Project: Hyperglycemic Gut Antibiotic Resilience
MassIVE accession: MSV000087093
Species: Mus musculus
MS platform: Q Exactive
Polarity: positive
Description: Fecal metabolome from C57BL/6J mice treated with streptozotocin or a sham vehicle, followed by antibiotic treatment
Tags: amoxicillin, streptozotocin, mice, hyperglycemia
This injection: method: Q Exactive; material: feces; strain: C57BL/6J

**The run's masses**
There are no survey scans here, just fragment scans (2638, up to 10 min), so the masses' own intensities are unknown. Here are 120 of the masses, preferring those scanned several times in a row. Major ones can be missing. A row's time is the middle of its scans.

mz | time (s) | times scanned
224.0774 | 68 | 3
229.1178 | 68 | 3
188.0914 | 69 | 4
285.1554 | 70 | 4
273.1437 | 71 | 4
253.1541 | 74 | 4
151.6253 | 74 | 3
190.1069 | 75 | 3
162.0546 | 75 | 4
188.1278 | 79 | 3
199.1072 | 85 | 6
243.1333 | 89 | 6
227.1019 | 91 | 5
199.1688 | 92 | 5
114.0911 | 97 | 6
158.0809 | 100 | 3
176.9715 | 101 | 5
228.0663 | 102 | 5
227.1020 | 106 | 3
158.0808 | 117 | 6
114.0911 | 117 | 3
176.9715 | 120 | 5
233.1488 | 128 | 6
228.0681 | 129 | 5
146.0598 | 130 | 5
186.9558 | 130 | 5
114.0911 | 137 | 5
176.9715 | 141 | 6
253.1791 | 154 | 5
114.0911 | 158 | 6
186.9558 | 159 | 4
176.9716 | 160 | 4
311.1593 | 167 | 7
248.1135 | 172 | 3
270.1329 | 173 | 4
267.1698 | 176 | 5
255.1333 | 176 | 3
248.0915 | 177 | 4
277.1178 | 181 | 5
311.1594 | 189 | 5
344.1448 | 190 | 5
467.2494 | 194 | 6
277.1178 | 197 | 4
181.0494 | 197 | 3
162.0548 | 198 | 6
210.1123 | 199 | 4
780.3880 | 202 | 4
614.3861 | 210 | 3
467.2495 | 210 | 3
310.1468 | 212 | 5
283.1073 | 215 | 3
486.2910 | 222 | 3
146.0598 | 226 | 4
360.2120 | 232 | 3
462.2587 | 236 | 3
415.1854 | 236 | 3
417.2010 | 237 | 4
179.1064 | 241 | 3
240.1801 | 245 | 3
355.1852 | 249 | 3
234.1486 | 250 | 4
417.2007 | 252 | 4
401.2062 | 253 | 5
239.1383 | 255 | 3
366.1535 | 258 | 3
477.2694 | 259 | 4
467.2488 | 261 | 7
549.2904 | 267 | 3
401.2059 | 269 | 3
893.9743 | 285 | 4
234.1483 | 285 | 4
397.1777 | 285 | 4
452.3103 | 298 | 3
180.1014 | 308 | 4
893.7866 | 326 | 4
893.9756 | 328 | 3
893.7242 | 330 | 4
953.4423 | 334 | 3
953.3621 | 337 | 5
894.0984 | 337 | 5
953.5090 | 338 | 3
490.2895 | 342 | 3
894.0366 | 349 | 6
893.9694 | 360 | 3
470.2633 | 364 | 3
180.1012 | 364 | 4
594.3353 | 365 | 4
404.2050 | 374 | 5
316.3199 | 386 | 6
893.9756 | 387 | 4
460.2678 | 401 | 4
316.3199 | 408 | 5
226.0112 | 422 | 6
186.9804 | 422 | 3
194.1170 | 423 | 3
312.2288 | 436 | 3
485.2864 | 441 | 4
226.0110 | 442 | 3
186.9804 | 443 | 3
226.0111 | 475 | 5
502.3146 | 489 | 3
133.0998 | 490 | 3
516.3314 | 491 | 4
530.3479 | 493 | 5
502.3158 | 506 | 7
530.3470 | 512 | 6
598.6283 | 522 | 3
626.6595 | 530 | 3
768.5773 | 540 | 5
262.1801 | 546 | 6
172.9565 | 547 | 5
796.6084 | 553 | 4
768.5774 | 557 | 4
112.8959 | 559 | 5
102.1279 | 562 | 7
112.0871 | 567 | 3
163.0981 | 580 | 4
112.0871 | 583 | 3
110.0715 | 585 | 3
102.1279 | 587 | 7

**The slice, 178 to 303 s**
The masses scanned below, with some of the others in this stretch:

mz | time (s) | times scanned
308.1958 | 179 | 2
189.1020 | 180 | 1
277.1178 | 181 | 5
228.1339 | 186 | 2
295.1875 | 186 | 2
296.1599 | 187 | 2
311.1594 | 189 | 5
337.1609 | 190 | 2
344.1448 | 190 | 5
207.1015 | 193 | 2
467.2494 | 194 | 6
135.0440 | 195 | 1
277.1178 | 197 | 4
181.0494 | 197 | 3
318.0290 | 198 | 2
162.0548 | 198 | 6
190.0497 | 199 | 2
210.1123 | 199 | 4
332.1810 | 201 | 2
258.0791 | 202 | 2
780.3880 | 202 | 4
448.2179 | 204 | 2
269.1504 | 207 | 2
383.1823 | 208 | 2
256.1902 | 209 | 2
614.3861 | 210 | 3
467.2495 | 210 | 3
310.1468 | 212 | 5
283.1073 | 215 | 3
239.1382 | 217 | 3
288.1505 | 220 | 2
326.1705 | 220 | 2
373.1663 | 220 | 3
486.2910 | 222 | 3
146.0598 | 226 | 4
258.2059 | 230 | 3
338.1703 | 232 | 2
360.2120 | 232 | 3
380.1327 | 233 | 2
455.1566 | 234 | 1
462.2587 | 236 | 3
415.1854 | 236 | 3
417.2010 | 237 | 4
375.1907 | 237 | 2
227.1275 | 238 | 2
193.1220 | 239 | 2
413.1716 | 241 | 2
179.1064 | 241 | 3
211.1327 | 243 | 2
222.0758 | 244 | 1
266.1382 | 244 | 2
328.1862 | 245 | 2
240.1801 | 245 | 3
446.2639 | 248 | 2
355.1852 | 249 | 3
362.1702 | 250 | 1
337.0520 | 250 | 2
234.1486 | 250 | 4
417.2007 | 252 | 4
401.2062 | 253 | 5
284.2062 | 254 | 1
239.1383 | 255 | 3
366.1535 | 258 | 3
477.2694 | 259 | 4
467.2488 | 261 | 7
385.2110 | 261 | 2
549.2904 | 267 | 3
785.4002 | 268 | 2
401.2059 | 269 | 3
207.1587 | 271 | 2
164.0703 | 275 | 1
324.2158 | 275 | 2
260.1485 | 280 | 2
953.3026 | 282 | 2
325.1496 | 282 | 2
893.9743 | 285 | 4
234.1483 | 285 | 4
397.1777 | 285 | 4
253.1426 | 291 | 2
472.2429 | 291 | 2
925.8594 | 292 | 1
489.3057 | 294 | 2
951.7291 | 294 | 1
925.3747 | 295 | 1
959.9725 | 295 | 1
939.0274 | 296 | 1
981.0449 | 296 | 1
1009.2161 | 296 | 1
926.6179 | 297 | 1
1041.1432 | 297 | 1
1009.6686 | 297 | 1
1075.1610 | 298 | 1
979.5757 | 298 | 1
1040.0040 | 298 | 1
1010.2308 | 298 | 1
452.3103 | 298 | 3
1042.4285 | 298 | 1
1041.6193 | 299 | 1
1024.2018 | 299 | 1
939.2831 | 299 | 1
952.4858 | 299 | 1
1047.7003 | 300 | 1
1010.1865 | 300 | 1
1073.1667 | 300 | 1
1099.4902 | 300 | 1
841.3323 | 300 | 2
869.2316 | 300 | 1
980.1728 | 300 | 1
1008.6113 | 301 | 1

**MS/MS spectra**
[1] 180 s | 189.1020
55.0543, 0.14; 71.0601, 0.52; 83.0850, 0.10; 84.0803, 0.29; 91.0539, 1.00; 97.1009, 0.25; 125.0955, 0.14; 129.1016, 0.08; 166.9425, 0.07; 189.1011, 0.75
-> C11H13N2O+; most likely C11H12N2O as [M+H]+. No structure assigned. Estimated probability 0.75.
Fragment ions:
  55.0543: C4H7+
  71.0601: C3H7N2+
  84.0803: C5H10N+
  91.0539: C7H7+
  189.1011: precursor

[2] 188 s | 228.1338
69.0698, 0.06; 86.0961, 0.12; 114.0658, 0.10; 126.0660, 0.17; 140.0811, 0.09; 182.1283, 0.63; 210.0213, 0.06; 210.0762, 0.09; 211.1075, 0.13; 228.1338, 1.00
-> C10H18N3O3+; most likely C10H17N3O3 as [M+H]+. No structure assigned. Estimated probability 0.77. Likely class: Carboxylic acids and derivatives.
Fragment ions:
  69.0698: C5H9+
  86.0961: C5H12N+
  114.0658: C4H8N3O+
  126.0660: C5H8N3O+
  140.0811: C6H10N3O+
  182.1283: C9H16N3O+
  211.1075: C10H15N2O3+
  228.1338: precursor

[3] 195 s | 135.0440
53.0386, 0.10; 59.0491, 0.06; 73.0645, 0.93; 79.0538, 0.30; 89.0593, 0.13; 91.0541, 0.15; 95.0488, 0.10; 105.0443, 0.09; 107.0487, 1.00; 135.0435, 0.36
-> Ion formula C8H7O2+; adduct and structure open. Estimated probability 1.00.
Fragment ions:
  53.0386: C4H5+
  79.0538: C6H7+
  91.0541: C7H7+
  107.0487: C7H7O+
  135.0435: precursor

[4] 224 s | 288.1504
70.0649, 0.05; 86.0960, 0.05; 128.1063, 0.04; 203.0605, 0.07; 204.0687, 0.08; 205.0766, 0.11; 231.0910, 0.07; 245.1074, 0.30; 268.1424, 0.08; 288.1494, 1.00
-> Ion formula C16H19FN3O+; adduct and structure open. May be an in-source fragment. Estimated probability 0.95.
Fragment ions:
  70.0649: C4H8N+
  86.0960: C5H12N+
  128.1063: C7H14NO+
  203.0605: C11H8FN2O+
  204.0687: C11H9FN2O+•
  205.0766: C11H10FN2O+
  231.0910: C13H12FN2O+
  245.1074: C14H14FN2O+
  268.1424: C16H18N3O+
  288.1494: precursor

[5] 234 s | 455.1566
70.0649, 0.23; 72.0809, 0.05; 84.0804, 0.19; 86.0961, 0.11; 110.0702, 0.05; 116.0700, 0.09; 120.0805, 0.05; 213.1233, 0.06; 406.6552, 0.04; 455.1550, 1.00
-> C22H28KN2O6+; most likely C22H28N2O6 as [M+K]+. No structure assigned. Another ion of the same compound would help confirm this. Estimated probability 0.90.
Fragment ions:
  70.0649: C4H8N+
  72.0809: C4H10N+
  84.0804: C5H10N+
  86.0961: C5H12N+
  116.0700: C5H10NO2+
  120.0805: C8H10N+
  455.1550: precursor

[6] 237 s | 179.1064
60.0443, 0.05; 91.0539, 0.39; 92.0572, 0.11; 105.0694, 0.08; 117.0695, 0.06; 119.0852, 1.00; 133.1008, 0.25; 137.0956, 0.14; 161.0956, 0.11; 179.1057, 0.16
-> Ion formula C11H15O2+; adduct and structure open. Estimated probability 1.00.
Fragment ions:
  91.0539: C7H7+
  105.0694: C8H9+
  117.0695: C9H9+
  119.0852: C9H11+
  133.1008: C10H13+
  137.0956: C9H13O+
  161.0956: C11H13O+
  179.1057: precursor

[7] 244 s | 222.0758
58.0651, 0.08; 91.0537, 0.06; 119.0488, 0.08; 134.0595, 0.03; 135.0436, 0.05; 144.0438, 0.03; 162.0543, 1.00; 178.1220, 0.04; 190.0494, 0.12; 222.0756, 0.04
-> Ion formula probably C11H12NO4+. Estimated probability 0.81.
Possible structures for C11H11NO4 [M+H]+ (probability):
  Methyl 5-hydroxyoxindole-3-acetate, COC(=O)CC1C(=O)Nc2ccc(O)cc21 0.12
  not listed 0.88
Fragment ions:
  58.0651: C3H8N+
  91.0537: C7H7+
  119.0488: C8H7O+
  135.0436: C8H7O2+
  162.0543: C9H8NO2+
  190.0494: C10H8NO3+
  222.0756: precursor

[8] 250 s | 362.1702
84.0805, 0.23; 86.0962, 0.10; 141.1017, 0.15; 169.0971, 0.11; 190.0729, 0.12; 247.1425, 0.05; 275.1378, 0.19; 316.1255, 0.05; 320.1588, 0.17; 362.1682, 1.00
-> Ion formula probably C18H24N3O5+. Estimated probability 0.87.
Fragment ions:
  84.0805: C5H10N+
  86.0962: C5H12N+
  141.1017: C7H13N2O+
  169.0971: C8H13N2O2+
  190.0729: C10H10N2O2+•
  247.1425: C14H19N2O2+
  275.1378: C15H19N2O3+
  320.1588: C16H22N3O4+
  362.1682: precursor

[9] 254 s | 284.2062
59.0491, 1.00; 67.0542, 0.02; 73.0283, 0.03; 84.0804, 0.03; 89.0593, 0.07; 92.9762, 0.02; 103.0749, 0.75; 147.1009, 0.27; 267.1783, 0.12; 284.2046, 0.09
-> C12H26O6, [M+NH4]+: 2,5,8,11,14,17-Hexaoxaoctadecane or an isomer (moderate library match). O(C)CCOCCOCCOCCOCCOC. Belongs to Organic oxygen compounds > Organooxygen compounds.
Fragment ions:
  59.0491: C3H7O+
  89.0593: C4H9O2+
  103.0749: C5H11O2+
  147.1009: C7H15O3+
  284.2046: precursor

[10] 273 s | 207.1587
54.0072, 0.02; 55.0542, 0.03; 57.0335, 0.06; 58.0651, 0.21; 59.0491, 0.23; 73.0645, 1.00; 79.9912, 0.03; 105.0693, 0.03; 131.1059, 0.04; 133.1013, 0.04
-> C10H23O4+; most likely C10H22O4 as [M+H]+. No structure assigned. Estimated probability 0.97. Likely class: Organooxygen compounds.
Possible structures for C10H22O4 [M+H]+ (probability):
  COCC(C)OCC(C)OCC(C)O 0.44
  2-[2-(2-methoxypropoxy)propoxy]propan-1-ol, COC(C)COC(C)COC(C)CO 0.04
  not listed 0.52
Fragment ions:
  57.0335: C3H5O+
  59.0491: C3H7O+
  73.0645: C4H9O+

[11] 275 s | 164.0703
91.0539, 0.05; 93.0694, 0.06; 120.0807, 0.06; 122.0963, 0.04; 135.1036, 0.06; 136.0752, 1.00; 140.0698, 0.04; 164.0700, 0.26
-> Ion formula C9H10NO2+; adduct and structure open. Estimated probability 0.99.
Fragment ions:
  91.0539: C7H7+
  93.0694: C7H9+
  120.0807: C8H10N+
  136.0752: C8H10NO+
  164.0700: precursor

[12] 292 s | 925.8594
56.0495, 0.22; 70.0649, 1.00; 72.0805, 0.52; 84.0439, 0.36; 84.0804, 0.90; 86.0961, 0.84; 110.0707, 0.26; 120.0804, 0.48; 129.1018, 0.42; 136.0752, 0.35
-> Low-mass fragments fit 120.0804 C8H10N+, 86.0961 C5H12N+, 84.0804 C5H10N+, 84.0439 C4H6NO+, 72.0805 C4H10N+, 70.0649 C4H8N+, 56.0495 C3H6N+. Formula: undetermined. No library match.

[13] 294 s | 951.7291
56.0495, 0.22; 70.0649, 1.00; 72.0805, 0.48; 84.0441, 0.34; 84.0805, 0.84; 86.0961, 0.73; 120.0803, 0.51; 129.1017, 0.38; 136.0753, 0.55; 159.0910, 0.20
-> Low-mass fragments fit 159.0910 C10H11N2+, 120.0803 C8H10N+, 86.0961 C5H12N+, 84.0805 C5H10N+, 84.0441 C4H6NO+, 72.0805 C4H10N+, 70.0649 C4H8N+, 56.0495 C3H6N+. Formula: undetermined. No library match.

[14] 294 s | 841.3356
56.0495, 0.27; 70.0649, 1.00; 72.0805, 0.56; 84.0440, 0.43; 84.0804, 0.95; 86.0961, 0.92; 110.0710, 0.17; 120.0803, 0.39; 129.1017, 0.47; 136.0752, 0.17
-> Low-mass fragments fit 120.0803 C8H10N+, 86.0961 C5H12N+, 84.0804 C5H10N+, 84.0440 C4H6NO+, 72.0805 C4H10N+, 70.0649 C4H8N+, 56.0495 C3H6N+. Formula: undetermined. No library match.

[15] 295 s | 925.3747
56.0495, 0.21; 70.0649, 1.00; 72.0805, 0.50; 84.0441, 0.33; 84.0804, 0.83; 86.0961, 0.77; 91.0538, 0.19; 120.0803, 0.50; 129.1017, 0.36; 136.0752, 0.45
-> Low-mass fragments fit 120.0803 C8H10N+, 91.0538 C7H7+, 86.0961 C5H12N+, 84.0804 C5H10N+, 84.0441 C4H6NO+, 72.0805 C4H10N+, 70.0649 C4H8N+, 56.0495 C3H6N+. Formula: undetermined. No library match.

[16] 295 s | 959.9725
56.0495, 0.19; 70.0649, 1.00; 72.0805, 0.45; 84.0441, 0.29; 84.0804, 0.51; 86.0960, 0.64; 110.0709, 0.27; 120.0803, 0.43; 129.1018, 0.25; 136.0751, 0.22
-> Low-mass fragments fit 120.0803 C8H10N+, 86.0960 C5H12N+, 84.0804 C5H10N+, 84.0441 C4H6NO+, 72.0805 C4H10N+, 70.0649 C4H8N+, 56.0495 C3H6N+. Formula: undetermined. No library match.

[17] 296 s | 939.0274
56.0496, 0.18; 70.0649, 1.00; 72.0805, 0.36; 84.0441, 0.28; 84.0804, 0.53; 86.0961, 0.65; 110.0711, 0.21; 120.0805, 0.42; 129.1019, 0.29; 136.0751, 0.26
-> Low-mass fragments fit 120.0805 C8H10N+, 86.0961 C5H12N+, 84.0804 C5H10N+, 84.0441 C4H6NO+, 72.0805 C4H10N+, 70.0649 C4H8N+, 56.0496 C3H6N+. Formula: undetermined. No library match.

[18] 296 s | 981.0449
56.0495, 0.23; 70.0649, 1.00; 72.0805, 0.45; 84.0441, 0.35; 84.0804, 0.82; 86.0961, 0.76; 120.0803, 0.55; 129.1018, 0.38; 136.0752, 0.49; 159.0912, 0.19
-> Low-mass fragments fit 159.0912 C10H11N2+, 120.0803 C8H10N+, 86.0961 C5H12N+, 84.0804 C5H10N+, 84.0441 C4H6NO+, 72.0805 C4H10N+, 70.0649 C4H8N+, 56.0495 C3H6N+. Formula: undetermined. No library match.

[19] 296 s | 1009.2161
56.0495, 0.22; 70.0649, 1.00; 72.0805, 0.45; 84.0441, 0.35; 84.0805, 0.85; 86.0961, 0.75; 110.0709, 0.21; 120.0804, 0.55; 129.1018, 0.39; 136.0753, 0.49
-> Low-mass fragments fit 120.0804 C8H10N+, 86.0961 C5H12N+, 84.0805 C5H10N+, 84.0441 C4H6NO+, 72.0805 C4H10N+, 70.0649 C4H8N+, 56.0495 C3H6N+. Formula: undetermined. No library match.

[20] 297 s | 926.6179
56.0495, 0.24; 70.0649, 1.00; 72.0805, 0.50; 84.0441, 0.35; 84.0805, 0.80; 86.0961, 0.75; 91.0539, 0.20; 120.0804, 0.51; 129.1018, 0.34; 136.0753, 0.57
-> Low-mass fragments fit 120.0804 C8H10N+, 91.0539 C7H7+, 86.0961 C5H12N+, 84.0805 C5H10N+, 84.0441 C4H6NO+, 72.0805 C4H10N+, 70.0649 C4H8N+, 56.0495 C3H6N+. Formula: undetermined. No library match.

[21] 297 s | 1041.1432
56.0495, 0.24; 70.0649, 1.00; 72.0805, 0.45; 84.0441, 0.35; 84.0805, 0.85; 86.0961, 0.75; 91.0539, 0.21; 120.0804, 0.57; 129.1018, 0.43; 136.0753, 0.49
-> Low-mass fragments fit 120.0804 C8H10N+, 91.0539 C7H7+, 86.0961 C5H12N+, 84.0805 C5H10N+, 84.0441 C4H6NO+, 72.0805 C4H10N+, 70.0649 C4H8N+, 56.0495 C3H6N+. Formula: undetermined. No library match.

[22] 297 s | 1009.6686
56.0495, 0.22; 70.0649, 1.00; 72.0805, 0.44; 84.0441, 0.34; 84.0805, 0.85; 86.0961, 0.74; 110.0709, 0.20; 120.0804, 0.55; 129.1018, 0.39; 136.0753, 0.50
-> Low-mass fragments fit 120.0804 C8H10N+, 86.0961 C5H12N+, 84.0805 C5H10N+, 84.0441 C4H6NO+, 72.0805 C4H10N+, 70.0649 C4H8N+, 56.0495 C3H6N+. Formula: undetermined. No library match.

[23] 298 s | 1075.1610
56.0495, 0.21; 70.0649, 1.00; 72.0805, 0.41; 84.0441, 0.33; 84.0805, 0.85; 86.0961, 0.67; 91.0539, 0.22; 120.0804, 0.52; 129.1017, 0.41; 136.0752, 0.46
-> Low-mass fragments fit 120.0804 C8H10N+, 91.0539 C7H7+, 86.0961 C5H12N+, 84.0805 C5H10N+, 84.0441 C4H6NO+, 72.0805 C4H10N+, 70.0649 C4H8N+, 56.0495 C3H6N+. Formula: undetermined. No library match.

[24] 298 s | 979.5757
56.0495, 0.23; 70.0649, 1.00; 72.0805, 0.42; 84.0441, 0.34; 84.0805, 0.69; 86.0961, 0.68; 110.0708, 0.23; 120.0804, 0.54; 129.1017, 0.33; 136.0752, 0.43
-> Low-mass fragments fit 120.0804 C8H10N+, 86.0961 C5H12N+, 84.0805 C5H10N+, 84.0441 C4H6NO+, 72.0805 C4H10N+, 70.0649 C4H8N+, 56.0495 C3H6N+. Formula: undetermined. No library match.

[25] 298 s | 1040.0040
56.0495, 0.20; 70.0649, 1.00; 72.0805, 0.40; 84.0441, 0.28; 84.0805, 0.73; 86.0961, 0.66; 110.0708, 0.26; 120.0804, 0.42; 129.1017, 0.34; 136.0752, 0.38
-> Low-mass fragments fit 120.0804 C8H10N+, 86.0961 C5H12N+, 84.0805 C5H10N+, 84.0441 C4H6NO+, 72.0805 C4H10N+, 70.0649 C4H8N+, 56.0495 C3H6N+. Formula: undetermined. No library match.

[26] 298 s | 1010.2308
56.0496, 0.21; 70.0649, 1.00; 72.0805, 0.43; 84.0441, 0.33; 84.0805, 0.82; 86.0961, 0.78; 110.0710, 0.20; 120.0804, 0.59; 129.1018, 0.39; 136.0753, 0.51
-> Low-mass fragments fit 120.0804 C8H10N+, 86.0961 C5H12N+, 84.0805 C5H10N+, 84.0441 C4H6NO+, 72.0805 C4H10N+, 70.0649 C4H8N+, 56.0496 C3H6N+. Formula: undetermined. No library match.

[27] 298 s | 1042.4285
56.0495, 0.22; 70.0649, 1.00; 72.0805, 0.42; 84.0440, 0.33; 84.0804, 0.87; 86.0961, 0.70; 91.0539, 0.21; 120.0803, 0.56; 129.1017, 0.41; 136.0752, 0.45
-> Low-mass fragments fit 120.0803 C8H10N+, 91.0539 C7H7+, 86.0961 C5H12N+, 84.0804 C5H10N+, 84.0440 C4H6NO+, 72.0805 C4H10N+, 70.0649 C4H8N+, 56.0495 C3H6N+. Formula: undetermined. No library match.

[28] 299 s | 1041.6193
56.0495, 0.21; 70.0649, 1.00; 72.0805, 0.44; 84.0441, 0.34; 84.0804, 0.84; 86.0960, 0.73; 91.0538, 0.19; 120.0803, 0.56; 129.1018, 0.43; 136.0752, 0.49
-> Low-mass fragments fit 120.0803 C8H10N+, 91.0538 C7H7+, 86.0960 C5H12N+, 84.0804 C5H10N+, 84.0441 C4H6NO+, 72.0805 C4H10N+, 70.0649 C4H8N+, 56.0495 C3H6N+. Formula: undetermined. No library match.

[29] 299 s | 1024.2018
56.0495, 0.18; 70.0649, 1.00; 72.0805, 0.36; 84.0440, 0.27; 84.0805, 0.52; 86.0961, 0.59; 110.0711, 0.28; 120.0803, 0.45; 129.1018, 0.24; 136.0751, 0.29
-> Low-mass fragments fit 120.0803 C8H10N+, 86.0961 C5H12N+, 84.0805 C5H10N+, 84.0440 C4H6NO+, 72.0805 C4H10N+, 70.0649 C4H8N+, 56.0495 C3H6N+. Formula: undetermined. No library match.

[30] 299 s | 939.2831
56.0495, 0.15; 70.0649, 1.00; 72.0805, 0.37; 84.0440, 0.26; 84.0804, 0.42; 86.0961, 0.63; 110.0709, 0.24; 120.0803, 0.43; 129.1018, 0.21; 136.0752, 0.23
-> Low-mass fragments fit 120.0803 C8H10N+, 86.0961 C5H12N+, 84.0804 C5H10N+, 84.0440 C4H6NO+, 72.0805 C4H10N+, 70.0649 C4H8N+, 56.0495 C3H6N+. Formula: undetermined. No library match.

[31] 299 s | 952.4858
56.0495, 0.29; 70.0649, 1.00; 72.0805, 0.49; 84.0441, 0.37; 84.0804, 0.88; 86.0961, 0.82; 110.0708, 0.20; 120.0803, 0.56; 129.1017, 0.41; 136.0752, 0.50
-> Low-mass fragments fit 120.0803 C8H10N+, 86.0961 C5H12N+, 84.0804 C5H10N+, 84.0441 C4H6NO+, 72.0805 C4H10N+, 70.0649 C4H8N+, 56.0495 C3H6N+. Formula: undetermined. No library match.

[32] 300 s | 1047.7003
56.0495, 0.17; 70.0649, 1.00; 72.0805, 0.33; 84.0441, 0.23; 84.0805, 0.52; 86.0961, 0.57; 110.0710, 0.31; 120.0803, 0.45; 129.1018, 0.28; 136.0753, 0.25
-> Low-mass fragments fit 120.0803 C8H10N+, 86.0961 C5H12N+, 84.0805 C5H10N+, 84.0441 C4H6NO+, 72.0805 C4H10N+, 70.0649 C4H8N+, 56.0495 C3H6N+. Formula: undetermined. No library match.

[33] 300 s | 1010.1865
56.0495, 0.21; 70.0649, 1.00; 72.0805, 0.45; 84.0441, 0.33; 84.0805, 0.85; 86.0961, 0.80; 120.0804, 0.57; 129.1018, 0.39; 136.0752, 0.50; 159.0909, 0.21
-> Low-mass fragments fit 159.0909 C10H11N2+, 120.0804 C8H10N+, 86.0961 C5H12N+, 84.0805 C5H10N+, 84.0441 C4H6NO+, 72.0805 C4H10N+, 70.0649 C4H8N+, 56.0495 C3H6N+. Formula: undetermined. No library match.

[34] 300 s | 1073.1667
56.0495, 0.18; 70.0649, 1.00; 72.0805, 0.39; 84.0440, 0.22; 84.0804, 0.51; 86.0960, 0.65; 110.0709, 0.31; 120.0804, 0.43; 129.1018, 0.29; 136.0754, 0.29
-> Low-mass fragments fit 120.0804 C8H10N+, 86.0960 C5H12N+, 84.0804 C5H10N+, 84.0440 C4H6NO+, 72.0805 C4H10N+, 70.0649 C4H8N+, 56.0495 C3H6N+. Formula: undetermined. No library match.

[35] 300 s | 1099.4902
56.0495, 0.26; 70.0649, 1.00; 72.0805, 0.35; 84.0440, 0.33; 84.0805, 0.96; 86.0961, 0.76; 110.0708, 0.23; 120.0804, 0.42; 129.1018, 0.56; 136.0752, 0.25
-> Low-mass fragments fit 120.0804 C8H10N+, 86.0961 C5H12N+, 84.0805 C5H10N+, 84.0440 C4H6NO+, 72.0805 C4H10N+, 70.0649 C4H8N+, 56.0495 C3H6N+. Formula: undetermined. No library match.

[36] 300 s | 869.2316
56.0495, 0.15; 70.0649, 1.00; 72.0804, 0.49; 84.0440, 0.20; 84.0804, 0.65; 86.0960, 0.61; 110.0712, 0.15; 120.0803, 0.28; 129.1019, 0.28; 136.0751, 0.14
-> Low-mass fragments fit 120.0803 C8H10N+, 86.0960 C5H12N+, 84.0804 C5H10N+, 84.0440 C4H6NO+, 72.0804 C4H10N+, 70.0649 C4H8N+, 56.0495 C3H6N+. Formula: undetermined. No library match.

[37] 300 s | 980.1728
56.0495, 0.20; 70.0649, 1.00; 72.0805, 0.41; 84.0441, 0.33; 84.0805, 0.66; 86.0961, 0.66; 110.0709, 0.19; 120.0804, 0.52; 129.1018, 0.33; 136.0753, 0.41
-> Low-mass fragments fit 120.0804 C8H10N+, 86.0961 C5H12N+, 84.0805 C5H10N+, 84.0441 C4H6NO+, 72.0805 C4H10N+, 70.0649 C4H8N+, 56.0495 C3H6N+. Formula: undetermined. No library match.

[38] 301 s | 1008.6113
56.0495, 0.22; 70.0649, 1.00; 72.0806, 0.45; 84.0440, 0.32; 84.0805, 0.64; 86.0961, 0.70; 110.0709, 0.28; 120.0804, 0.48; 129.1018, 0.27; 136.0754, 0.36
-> Low-mass fragments fit 120.0804 C8H10N+, 86.0961 C5H12N+, 84.0805 C5H10N+, 84.0440 C4H6NO+, 72.0806 C4H10N+, 70.0649 C4H8N+, 56.0495 C3H6N+. Formula: undetermined. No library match.

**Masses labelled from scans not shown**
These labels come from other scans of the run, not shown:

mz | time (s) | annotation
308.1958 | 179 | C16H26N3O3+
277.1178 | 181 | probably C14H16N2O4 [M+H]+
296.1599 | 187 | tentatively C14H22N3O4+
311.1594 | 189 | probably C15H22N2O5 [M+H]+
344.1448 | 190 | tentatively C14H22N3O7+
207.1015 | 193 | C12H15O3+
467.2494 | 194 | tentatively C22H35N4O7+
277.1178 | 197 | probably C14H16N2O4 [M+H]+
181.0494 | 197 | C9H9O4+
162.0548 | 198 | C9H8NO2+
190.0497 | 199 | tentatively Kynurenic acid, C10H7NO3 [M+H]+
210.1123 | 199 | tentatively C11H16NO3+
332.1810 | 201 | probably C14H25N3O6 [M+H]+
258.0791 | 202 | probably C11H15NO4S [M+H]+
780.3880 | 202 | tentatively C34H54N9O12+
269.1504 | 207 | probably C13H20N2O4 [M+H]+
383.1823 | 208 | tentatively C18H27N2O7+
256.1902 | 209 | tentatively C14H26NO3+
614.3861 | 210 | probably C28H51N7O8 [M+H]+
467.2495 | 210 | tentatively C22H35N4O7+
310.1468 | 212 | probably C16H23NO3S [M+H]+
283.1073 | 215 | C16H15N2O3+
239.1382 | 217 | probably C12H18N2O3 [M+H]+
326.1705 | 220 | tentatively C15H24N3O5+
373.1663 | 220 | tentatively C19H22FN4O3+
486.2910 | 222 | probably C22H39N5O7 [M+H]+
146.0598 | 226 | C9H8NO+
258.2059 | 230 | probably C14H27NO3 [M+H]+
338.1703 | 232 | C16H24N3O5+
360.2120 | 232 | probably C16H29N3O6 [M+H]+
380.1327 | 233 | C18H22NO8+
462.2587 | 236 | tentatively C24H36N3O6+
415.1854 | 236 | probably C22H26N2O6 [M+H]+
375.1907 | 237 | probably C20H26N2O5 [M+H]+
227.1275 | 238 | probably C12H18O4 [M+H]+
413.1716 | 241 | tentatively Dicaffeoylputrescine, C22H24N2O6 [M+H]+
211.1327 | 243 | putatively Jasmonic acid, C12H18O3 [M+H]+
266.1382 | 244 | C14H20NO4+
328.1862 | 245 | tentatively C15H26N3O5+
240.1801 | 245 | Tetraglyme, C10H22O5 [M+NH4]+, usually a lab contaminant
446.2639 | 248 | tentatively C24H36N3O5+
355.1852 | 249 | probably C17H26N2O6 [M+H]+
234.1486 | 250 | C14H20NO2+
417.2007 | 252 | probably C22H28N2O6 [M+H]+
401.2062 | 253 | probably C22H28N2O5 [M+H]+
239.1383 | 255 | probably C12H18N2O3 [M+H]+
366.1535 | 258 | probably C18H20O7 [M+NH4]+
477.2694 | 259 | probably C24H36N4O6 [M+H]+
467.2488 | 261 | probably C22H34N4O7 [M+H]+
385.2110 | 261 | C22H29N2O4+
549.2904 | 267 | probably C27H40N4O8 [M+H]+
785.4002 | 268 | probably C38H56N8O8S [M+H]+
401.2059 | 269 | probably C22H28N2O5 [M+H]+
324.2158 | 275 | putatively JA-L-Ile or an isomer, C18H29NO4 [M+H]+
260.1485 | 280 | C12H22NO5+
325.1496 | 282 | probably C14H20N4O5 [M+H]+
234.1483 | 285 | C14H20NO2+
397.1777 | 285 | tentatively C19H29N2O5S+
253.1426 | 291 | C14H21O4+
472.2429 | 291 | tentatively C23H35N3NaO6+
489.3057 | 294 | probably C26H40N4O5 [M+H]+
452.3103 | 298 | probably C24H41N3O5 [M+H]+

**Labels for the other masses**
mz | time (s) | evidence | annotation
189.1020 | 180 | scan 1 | probably C11H12N2O [M+H]+
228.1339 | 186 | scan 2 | probably C10H17N3O3 [M+H]+
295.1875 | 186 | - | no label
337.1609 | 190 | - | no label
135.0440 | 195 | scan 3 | C8H7O2+
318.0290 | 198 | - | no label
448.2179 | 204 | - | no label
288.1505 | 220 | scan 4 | C16H19FN3O+
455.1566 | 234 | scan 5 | probably C22H28N2O6 [M+K]+
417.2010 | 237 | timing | probably [M+H]+ of the molecule that gives 455.1566 (C22H28N2O6)
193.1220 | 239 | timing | probably [M+H-H2O]+ of the molecule that gives 211.1327 (putatively Jasmonic acid)
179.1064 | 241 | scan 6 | C11H15O2+
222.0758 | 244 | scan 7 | tentatively C11H12NO4+
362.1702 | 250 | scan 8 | tentatively C18H24N3O5+
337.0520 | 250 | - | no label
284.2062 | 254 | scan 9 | tentatively 2,5,8,11,14,17-Hexaoxaoctadecane or an isomer, C12H26O6 [M+NH4]+, usually a lab contaminant
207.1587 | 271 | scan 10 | probably C10H22O4 [M+H]+
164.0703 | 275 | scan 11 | C9H10NO2+
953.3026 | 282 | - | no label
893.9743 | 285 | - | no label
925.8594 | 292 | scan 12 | no label
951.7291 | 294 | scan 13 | no label
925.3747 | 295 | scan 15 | no label
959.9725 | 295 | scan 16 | no label
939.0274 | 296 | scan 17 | no label
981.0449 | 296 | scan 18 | no label
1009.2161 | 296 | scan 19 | no label
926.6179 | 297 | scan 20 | no label
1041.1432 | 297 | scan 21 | no label
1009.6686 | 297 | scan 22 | no label
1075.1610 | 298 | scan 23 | no label
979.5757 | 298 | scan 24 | no label
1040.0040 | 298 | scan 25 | no label
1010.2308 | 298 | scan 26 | no label
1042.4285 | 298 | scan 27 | no label
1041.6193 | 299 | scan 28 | no label
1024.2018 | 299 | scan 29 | no label
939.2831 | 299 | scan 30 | no label
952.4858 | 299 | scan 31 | no label
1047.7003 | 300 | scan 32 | no label
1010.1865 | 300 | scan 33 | no label
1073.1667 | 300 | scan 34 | no label
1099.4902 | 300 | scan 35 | no label
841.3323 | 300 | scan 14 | no label
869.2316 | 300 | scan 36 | no label
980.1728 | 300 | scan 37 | no label
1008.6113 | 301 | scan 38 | no label

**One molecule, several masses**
- At 234 s, 2 masses probably come from one molecule, C22H28N2O6: 455.1566 [M+K]+ and 417.2010 [M+H]+.
- At 243 s, 2 masses probably come from one molecule, putatively Jasmonic acid (C12H18O3): 211.1327 [M+H]+ and 193.1220 [M+H-H2O]+.